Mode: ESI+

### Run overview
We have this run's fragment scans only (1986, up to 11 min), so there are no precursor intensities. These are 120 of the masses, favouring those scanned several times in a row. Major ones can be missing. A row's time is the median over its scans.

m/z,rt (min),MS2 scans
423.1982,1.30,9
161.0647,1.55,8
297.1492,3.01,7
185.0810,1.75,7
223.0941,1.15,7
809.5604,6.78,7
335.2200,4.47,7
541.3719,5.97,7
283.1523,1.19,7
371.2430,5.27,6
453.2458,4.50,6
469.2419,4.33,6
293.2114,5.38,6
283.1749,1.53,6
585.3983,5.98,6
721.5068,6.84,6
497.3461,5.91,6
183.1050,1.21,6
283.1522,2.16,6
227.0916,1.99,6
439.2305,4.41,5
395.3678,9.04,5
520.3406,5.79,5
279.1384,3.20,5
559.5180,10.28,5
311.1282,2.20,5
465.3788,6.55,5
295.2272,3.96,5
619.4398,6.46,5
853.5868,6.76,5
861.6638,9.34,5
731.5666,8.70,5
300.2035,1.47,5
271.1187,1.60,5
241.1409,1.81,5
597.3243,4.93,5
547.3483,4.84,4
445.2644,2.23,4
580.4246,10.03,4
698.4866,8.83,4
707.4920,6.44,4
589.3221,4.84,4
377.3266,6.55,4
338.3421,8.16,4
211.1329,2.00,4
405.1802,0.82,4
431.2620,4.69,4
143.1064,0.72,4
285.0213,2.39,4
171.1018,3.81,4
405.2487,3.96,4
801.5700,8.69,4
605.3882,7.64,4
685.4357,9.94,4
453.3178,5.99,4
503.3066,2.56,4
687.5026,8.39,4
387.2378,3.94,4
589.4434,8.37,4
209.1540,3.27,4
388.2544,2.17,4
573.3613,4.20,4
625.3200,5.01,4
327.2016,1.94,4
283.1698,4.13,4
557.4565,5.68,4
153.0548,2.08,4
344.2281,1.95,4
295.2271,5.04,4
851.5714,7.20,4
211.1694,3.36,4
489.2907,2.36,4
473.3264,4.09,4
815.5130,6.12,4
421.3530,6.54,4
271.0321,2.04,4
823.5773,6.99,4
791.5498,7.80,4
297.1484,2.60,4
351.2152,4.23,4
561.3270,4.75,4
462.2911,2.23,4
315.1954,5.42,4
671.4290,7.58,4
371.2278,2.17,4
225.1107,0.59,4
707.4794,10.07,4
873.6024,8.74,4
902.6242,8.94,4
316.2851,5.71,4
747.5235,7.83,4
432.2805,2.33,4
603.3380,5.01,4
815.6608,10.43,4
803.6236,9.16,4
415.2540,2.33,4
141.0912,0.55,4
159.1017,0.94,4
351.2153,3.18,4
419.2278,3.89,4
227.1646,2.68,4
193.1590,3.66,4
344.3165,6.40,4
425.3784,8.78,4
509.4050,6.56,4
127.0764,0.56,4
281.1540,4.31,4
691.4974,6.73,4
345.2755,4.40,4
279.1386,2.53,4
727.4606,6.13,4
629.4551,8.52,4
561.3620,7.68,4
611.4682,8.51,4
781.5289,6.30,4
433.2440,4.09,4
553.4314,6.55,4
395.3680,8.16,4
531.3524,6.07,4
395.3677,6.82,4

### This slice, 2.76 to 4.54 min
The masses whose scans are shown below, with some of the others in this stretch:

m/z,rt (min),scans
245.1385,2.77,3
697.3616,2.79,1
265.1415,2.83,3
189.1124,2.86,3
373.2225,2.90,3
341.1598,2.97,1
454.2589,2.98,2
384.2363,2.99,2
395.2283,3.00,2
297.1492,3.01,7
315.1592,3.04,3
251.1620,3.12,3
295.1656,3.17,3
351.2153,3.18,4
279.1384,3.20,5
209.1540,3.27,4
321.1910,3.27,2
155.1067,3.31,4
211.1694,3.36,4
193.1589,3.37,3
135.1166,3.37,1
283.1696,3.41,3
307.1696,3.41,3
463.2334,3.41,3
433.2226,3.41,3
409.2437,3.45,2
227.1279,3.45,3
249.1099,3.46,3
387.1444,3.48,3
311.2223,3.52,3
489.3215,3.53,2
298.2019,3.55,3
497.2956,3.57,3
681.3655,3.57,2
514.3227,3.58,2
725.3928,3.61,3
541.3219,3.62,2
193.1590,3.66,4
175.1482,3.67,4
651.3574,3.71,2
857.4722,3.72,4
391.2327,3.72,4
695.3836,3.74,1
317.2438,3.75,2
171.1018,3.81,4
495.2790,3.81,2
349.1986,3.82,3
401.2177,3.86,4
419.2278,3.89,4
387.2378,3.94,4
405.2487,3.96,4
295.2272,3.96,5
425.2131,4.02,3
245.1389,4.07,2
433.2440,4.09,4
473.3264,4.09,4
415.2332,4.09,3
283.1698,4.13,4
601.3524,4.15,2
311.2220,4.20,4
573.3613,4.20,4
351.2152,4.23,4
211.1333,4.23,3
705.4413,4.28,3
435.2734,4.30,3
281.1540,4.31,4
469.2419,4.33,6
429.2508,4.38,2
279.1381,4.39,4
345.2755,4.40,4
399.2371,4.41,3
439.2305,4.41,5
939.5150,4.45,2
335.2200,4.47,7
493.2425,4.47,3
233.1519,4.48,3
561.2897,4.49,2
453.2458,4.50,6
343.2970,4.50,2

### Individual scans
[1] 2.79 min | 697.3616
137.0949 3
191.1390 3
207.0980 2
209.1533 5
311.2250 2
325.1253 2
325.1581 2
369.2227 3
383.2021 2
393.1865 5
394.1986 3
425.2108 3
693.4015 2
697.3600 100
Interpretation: Ion C38H46FN8O4+; neutral C38H45FN8O4, RDBE 20; structure open.
Peak formulas, by exact mass: 191.1390 C8H19N2O3+; 207.0980 C8H11N6O+; 209.1533 C13H21O2+; 325.1253 C23H16FN+•; 383.2021 C24H28FO3+; 393.1865 C25H26FO3+; 697.3600 C38H46FN8O4+ precursor

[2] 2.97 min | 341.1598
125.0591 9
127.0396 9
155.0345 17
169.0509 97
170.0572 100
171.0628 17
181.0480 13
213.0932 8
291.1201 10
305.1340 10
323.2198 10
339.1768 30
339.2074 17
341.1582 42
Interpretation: No annotation.

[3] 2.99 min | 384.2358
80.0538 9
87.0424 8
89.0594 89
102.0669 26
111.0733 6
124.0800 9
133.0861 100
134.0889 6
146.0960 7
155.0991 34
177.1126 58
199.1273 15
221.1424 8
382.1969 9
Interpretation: Tentative composition C20H34NO6+. A better scan would help confirm this.
Peak formulas, by exact mass: 89.0594 C4H9O2+; 133.0861 C6H13O3+; 146.0960 C10H12N+; 177.1126 C8H17O4+

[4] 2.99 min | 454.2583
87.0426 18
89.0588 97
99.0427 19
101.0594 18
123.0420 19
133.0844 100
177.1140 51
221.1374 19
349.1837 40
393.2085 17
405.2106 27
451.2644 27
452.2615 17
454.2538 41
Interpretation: Fragments with one fitting formula: 101.0594 C5H9O2+, 89.0588 C4H9O2+.

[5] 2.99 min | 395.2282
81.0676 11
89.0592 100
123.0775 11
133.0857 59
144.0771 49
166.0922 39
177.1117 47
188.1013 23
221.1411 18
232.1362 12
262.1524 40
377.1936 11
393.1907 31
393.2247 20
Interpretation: Fragments with one fitting formula: 133.0857 C6H13O3+, 89.0592 C4H9O2+.

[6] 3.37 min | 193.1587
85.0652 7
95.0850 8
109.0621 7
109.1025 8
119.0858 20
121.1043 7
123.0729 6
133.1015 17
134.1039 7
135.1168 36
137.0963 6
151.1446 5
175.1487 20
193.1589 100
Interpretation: The ion is C13H21O+.
Chance of each structure for C13H20O [M+H]+: beta-ionone, CC(=O)C=CC1=C(C)CCCC1(C)C: 0.24; Ionone, CC(=O)C=CC1C(C)=CCCC1(C)C: 0.15; pseudoionone, CC(=O)C=CC=C(C)CCC=C(C)C: 0.08; 4-(2,3,3-trimethylcyclohexen-1-yl)but-3-en-2-one, CC(=O)C=CC1=C(C)C(C)(C)CCC1: 0.06; something else: 0.47
Peak formulas, by exact mass: 85.0652 C5H9O+ (loss of C8H12); 95.0850 C7H11+ (loss of C6H10O); 119.0858 C9H11+ (loss of C4H10O); 133.1015 C10H13+ (loss of C3H8O); 135.1168 C10H15+ (loss of C3H6O); 137.0963 C9H13O+ (loss of C4H8); 175.1487 C13H19+ (loss of H2O); 193.1589 C13H21O+ precursor

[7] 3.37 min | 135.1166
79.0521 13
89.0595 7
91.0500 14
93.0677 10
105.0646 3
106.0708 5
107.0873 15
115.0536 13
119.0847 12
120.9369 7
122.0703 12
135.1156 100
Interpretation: The ion is C10H15+.

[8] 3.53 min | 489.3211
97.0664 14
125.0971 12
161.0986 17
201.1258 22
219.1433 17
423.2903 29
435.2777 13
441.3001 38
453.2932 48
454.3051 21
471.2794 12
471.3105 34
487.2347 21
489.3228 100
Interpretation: Tentative composition C29H45O6+.

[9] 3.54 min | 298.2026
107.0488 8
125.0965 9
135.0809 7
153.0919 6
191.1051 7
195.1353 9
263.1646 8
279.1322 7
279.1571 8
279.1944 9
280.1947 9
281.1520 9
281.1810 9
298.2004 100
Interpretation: The ion is C16H28NO4+. A better scan would help confirm this.

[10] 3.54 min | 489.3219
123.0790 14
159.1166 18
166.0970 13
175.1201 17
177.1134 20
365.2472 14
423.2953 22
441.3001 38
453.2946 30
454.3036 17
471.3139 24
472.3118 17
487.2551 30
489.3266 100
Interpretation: Tentative composition C29H45O6+. A better scan would help confirm this.

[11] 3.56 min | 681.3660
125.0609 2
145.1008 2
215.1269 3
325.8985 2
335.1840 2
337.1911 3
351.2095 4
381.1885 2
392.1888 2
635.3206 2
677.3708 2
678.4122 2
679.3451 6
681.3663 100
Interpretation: Fragments with one fitting formula: 145.1008 C11H13+.

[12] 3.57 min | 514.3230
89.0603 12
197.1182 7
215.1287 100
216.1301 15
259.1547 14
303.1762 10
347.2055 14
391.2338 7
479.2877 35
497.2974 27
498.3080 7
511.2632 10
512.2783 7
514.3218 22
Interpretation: Tentative composition C23H48NO11+. Another ion of the same compound would help confirm this.

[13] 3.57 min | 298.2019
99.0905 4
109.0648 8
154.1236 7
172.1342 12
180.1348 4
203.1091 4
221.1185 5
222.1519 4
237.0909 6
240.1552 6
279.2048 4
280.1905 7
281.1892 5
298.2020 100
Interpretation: Tentative composition C16H28NO4+.

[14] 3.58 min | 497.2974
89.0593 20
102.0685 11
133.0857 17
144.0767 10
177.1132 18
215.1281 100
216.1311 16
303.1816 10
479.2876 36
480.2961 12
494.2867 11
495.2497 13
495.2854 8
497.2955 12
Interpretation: Tentative composition C23H45O11+. A better scan would help confirm this.
Chance of each structure for C23H44O11 [M+H]+: C#CCOCCOCCOCCOCCOCCOCCOCCOCCOCCOCCO: 0.13; something else: 0.87
Peak formulas, by exact mass: 89.0593 C4H9O2+; 133.0857 C6H13O3+; 215.1281 C11H19O4+; 497.2955 C23H45O11+ precursor

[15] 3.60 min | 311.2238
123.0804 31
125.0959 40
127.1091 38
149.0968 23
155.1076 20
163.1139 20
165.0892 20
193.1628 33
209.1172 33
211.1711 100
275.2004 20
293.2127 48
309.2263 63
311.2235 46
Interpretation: Precursor loses H2O to 293.2127.

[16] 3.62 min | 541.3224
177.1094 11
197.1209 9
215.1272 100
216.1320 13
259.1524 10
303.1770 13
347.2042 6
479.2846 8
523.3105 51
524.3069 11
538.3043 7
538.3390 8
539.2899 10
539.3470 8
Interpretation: Tentative composition C25H49O12+. A better scan would help confirm this.
Chance of each structure for C25H48O12 [M+H]+: C#CCOCCOCCOCCOCCOCCOCCOCCOCCOCCOCCOCCO: 0.10; something else: 0.90
Peak formulas, by exact mass: 215.1272 C11H19O4+; 259.1524 C13H23O5+; 347.2042 C17H31O7+ (loss of C8H18O5); 479.2846 C23H43O10+ (loss of C2H6O2); 523.3105 C25H47O11+ (loss of H2O)

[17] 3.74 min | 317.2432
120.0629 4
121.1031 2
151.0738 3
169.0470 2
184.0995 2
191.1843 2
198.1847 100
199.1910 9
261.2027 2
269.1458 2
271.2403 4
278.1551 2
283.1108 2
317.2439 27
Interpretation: Ranked ion formulas (unconfirmed): C16H33N2O4+, score 0.19.

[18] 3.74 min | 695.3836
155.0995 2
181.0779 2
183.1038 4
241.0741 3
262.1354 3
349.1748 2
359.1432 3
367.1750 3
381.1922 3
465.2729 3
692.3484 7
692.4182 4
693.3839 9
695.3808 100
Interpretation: Tentative composition C31H60NaO15+. Another ion of the same compound would help confirm this.

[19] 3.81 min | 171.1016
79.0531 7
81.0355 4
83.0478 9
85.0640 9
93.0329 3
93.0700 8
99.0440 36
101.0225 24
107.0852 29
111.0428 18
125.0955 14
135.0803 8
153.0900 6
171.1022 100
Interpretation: The ion is C9H15O3+.
Peak formulas, by exact mass: 79.0531 C6H7+ (loss of C3H8O3); 85.0640 C5H9O+ (loss of C4H6O2); 93.0329 C6H5O+; 93.0700 C7H9+ (loss of C2H6O3); 99.0440 C5H7O2+ (loss of C4H8O); 101.0225 C4H5O3+ (loss of C5H10); 107.0852 C8H11+ (loss of CH2O2 + H2O); 125.0955 C8H13O+ (loss of CH2O2); 135.0803 C9H11O+ (loss of 2 H2O); 153.0900 C9H13O2+ (loss of H2O); 171.1022 C9H15O3+ precursor

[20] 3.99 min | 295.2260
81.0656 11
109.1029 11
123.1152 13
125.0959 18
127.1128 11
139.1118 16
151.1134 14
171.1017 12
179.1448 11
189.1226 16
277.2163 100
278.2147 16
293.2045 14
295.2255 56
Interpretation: The ion is C18H31O3+.
Peak formulas, by exact mass: 125.0959 C8H13O+ (loss of C10H18O2); 139.1118 C9H15O+ (loss of C9H16O2); 171.1017 C9H15O3+ (loss of C9H16); 277.2163 C18H29O2+ (loss of H2O); 295.2255 C18H31O3+ precursor

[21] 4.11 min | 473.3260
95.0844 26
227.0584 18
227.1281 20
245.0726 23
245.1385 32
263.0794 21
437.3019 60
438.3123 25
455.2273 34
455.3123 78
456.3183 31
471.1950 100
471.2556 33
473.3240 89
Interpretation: Tentative composition C29H45O5+. Some main peaks are unassigned, so the spectrum may be mixed.

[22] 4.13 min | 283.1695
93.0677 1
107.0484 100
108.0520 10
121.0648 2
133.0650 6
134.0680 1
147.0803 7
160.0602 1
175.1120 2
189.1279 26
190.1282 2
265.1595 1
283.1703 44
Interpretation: The ion is C19H23O2+.
Chance of each structure for C19H24O3 [M+H-H2O]+: Centrolobol, Oc1ccc(CCCCC(O)CCc2ccc(O)cc2)cc1: 0.10; something else: 0.90
Peak formulas, by exact mass: 107.0484 C7H7O+ (loss of C12H16O); 133.0650 C9H9O+ (loss of C10H14O); 147.0803 C10H11O+ (loss of C9H12O); 189.1279 C13H17O+ (loss of C6H6O); 283.1703 C19H23O2+ precursor

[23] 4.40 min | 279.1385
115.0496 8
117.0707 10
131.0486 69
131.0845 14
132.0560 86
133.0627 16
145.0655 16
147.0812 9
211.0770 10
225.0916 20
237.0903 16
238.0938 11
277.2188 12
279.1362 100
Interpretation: Tentative composition C19H19O2+.
Chance of each structure for C19H18O2 [M+H]+: 3-(4-methoxyphenyl)-5-phenylcyclohex-2-en-1-one, COc1ccc(C2=CC(=O)CC(c3ccccc3)C2)cc1: 0.14; 1,7-diphenylhept-1-ene-3,5-dione, O=C(C=Cc1ccccc1)CC(=O)CCc1ccccc1: 0.04; 1-(4-methoxy-3-prop-1-enylphenyl)-3-phenylprop-2-en-1-one, CC=Cc1cc(C(=O)C=Cc2ccccc2)ccc1OC: 0.03; something else: 0.79
Peak formulas, by exact mass: 131.0486 C9H7O+ (loss of C10H12O); 131.0845 C10H11+ (loss of C9H8O2); 132.0560 C9H8O+•; 225.0916 C15H13O2+ (loss of C4H6); 237.0903 C16H13O2+ (loss of C3H6); 279.1362 C19H19O2+ precursor

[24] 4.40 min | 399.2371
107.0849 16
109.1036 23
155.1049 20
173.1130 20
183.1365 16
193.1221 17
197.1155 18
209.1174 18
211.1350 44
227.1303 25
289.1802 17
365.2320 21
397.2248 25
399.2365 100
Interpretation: Tentative composition C21H35O7+. A better scan would help confirm this.

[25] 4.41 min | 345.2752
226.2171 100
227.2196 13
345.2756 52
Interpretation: [M+H]+ of C18H36N2O4; probably CCCCCCCCCCCC(=O)NCCN(CCO)CC(=O)O or a near isomer. Class: Carboxylic acids and derivatives.
Peak formulas, by exact mass: 226.2171 C14H28NO+ (loss of C4H9NO3); 345.2756 C18H37N2O4+ precursor

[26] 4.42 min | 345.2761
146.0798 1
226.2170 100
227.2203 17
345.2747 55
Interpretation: [M+H]+ of C18H36N2O4; a weak lead is CCCCCCCCCCCC(=O)NCCN(CCO)CC(=O)O or something close to it.
Peak formulas, by exact mass: 226.2170 C14H28NO+ (loss of C4H9NO3); 345.2747 C18H37N2O4+ precursor

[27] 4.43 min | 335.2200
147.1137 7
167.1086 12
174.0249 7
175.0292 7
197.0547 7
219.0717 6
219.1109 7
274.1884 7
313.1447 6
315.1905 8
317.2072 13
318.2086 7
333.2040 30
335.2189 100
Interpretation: Not annotated.

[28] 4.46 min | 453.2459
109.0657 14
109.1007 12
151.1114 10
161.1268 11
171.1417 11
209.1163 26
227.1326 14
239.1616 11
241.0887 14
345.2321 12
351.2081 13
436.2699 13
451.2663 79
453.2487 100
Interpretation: Fragments with one fitting formula: 151.1114 C10H15O+, 109.1007 C8H13+.

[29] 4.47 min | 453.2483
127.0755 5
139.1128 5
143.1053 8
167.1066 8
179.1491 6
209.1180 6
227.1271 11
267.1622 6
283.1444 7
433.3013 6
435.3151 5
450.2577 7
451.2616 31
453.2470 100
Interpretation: Tentative composition C24H37O8+.

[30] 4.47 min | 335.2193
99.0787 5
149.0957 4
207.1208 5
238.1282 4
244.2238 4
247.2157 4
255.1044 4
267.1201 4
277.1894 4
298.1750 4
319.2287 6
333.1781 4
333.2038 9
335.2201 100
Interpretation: Tentative composition C18H32NaO4+.

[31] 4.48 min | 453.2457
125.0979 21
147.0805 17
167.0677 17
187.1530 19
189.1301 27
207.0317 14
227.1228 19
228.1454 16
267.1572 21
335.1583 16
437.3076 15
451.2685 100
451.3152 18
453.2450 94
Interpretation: Unassigned.

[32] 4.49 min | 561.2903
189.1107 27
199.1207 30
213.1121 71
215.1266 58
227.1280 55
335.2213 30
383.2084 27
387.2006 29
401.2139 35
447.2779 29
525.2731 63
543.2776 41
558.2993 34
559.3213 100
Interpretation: Precursor loses H2O to 543.2776.

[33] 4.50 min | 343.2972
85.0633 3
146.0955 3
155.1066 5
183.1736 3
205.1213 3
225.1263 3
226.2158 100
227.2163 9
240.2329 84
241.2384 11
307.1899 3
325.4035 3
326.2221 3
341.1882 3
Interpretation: Tentative composition C19H39N2O3+. A better scan would help confirm this.
Peak formulas, by exact mass: 155.1066 C9H15O2+ (loss of C10H24N2O); 226.2158 C14H28NO+ (loss of C5H11NO2)

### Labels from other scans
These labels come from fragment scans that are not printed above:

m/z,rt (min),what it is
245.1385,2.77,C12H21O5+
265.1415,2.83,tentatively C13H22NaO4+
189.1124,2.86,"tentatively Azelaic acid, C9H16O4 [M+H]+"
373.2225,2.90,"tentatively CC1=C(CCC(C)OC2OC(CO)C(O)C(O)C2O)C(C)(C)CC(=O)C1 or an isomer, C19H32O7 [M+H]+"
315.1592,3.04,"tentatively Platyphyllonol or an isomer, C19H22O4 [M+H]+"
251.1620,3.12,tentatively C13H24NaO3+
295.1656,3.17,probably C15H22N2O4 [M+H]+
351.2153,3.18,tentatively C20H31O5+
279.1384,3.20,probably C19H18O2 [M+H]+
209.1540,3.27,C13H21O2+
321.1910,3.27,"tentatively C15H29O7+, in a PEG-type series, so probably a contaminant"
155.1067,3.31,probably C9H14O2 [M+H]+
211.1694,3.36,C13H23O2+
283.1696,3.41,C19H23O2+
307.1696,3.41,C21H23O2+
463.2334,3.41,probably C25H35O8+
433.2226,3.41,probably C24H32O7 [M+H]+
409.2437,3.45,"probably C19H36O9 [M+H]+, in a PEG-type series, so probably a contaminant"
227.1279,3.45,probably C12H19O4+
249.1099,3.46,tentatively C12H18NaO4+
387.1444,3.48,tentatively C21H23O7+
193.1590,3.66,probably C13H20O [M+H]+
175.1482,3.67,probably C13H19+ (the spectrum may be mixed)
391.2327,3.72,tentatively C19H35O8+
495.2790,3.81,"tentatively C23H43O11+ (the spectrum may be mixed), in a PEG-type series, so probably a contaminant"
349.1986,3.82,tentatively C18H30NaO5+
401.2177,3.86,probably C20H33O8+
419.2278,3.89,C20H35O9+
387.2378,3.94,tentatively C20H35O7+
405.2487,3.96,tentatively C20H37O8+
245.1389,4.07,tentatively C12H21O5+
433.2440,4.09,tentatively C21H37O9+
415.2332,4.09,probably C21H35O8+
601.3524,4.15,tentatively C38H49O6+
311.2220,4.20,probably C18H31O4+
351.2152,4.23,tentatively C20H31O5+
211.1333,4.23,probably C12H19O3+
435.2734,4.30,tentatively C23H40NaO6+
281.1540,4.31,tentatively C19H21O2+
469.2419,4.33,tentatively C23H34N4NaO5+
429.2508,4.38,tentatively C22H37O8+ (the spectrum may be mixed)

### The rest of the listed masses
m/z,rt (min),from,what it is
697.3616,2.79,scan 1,C38H46FN8O4+
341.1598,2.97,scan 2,no label
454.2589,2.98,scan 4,no label
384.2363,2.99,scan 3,"tentatively C20H34NO6+, in a PEG-type series, so probably a contaminant"
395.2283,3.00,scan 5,no label
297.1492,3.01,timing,probably [M+H-H2O]+ of the molecule that gives 315.1592 (tentatively Platyphyllonol or an isomer)
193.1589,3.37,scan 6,C13H21O+
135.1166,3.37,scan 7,probably C10H15+
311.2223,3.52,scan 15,no label
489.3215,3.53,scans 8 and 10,tentatively C29H45O6+
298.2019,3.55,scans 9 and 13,probably C16H28NO4+
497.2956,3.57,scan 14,"tentatively C23H45O11+, in a PEG-type series, so probably a contaminant"
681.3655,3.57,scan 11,no label
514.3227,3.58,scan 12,tentatively C23H48NO11+
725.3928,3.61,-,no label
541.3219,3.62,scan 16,"tentatively C25H49O12+, in a PEG-type series, so probably a contaminant"
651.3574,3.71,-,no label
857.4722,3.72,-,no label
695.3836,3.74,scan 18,tentatively C31H60NaO15+
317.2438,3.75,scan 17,no label
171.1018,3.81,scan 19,C9H15O3+
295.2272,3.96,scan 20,C18H31O3+
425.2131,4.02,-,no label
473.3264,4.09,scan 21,tentatively C29H45O5+ (the spectrum may be mixed)
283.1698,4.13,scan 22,C19H23O2+
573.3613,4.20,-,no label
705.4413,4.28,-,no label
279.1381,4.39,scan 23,tentatively C19H19O2+
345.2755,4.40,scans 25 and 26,"likely CCCCCCCCCCCC(=O)NCCN(CCO)CC(=O)O or an isomer, C18H36N2O4 [M+H]+, usually a lab contaminant"
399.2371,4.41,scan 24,tentatively C21H35O7+
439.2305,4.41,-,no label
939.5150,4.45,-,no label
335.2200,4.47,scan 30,tentatively C18H32NaO4+
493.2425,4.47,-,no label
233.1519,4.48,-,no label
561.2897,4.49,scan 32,no label
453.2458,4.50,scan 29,tentatively C24H37O8+
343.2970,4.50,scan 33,tentatively C19H39N2O3+

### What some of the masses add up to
- At 3.04 min, 2 masses probably come from one molecule, tentatively Platyphyllonol or an isomer (C19H22O4): 315.1592 [M+H]+ and 297.1492 [M+H-H2O]+.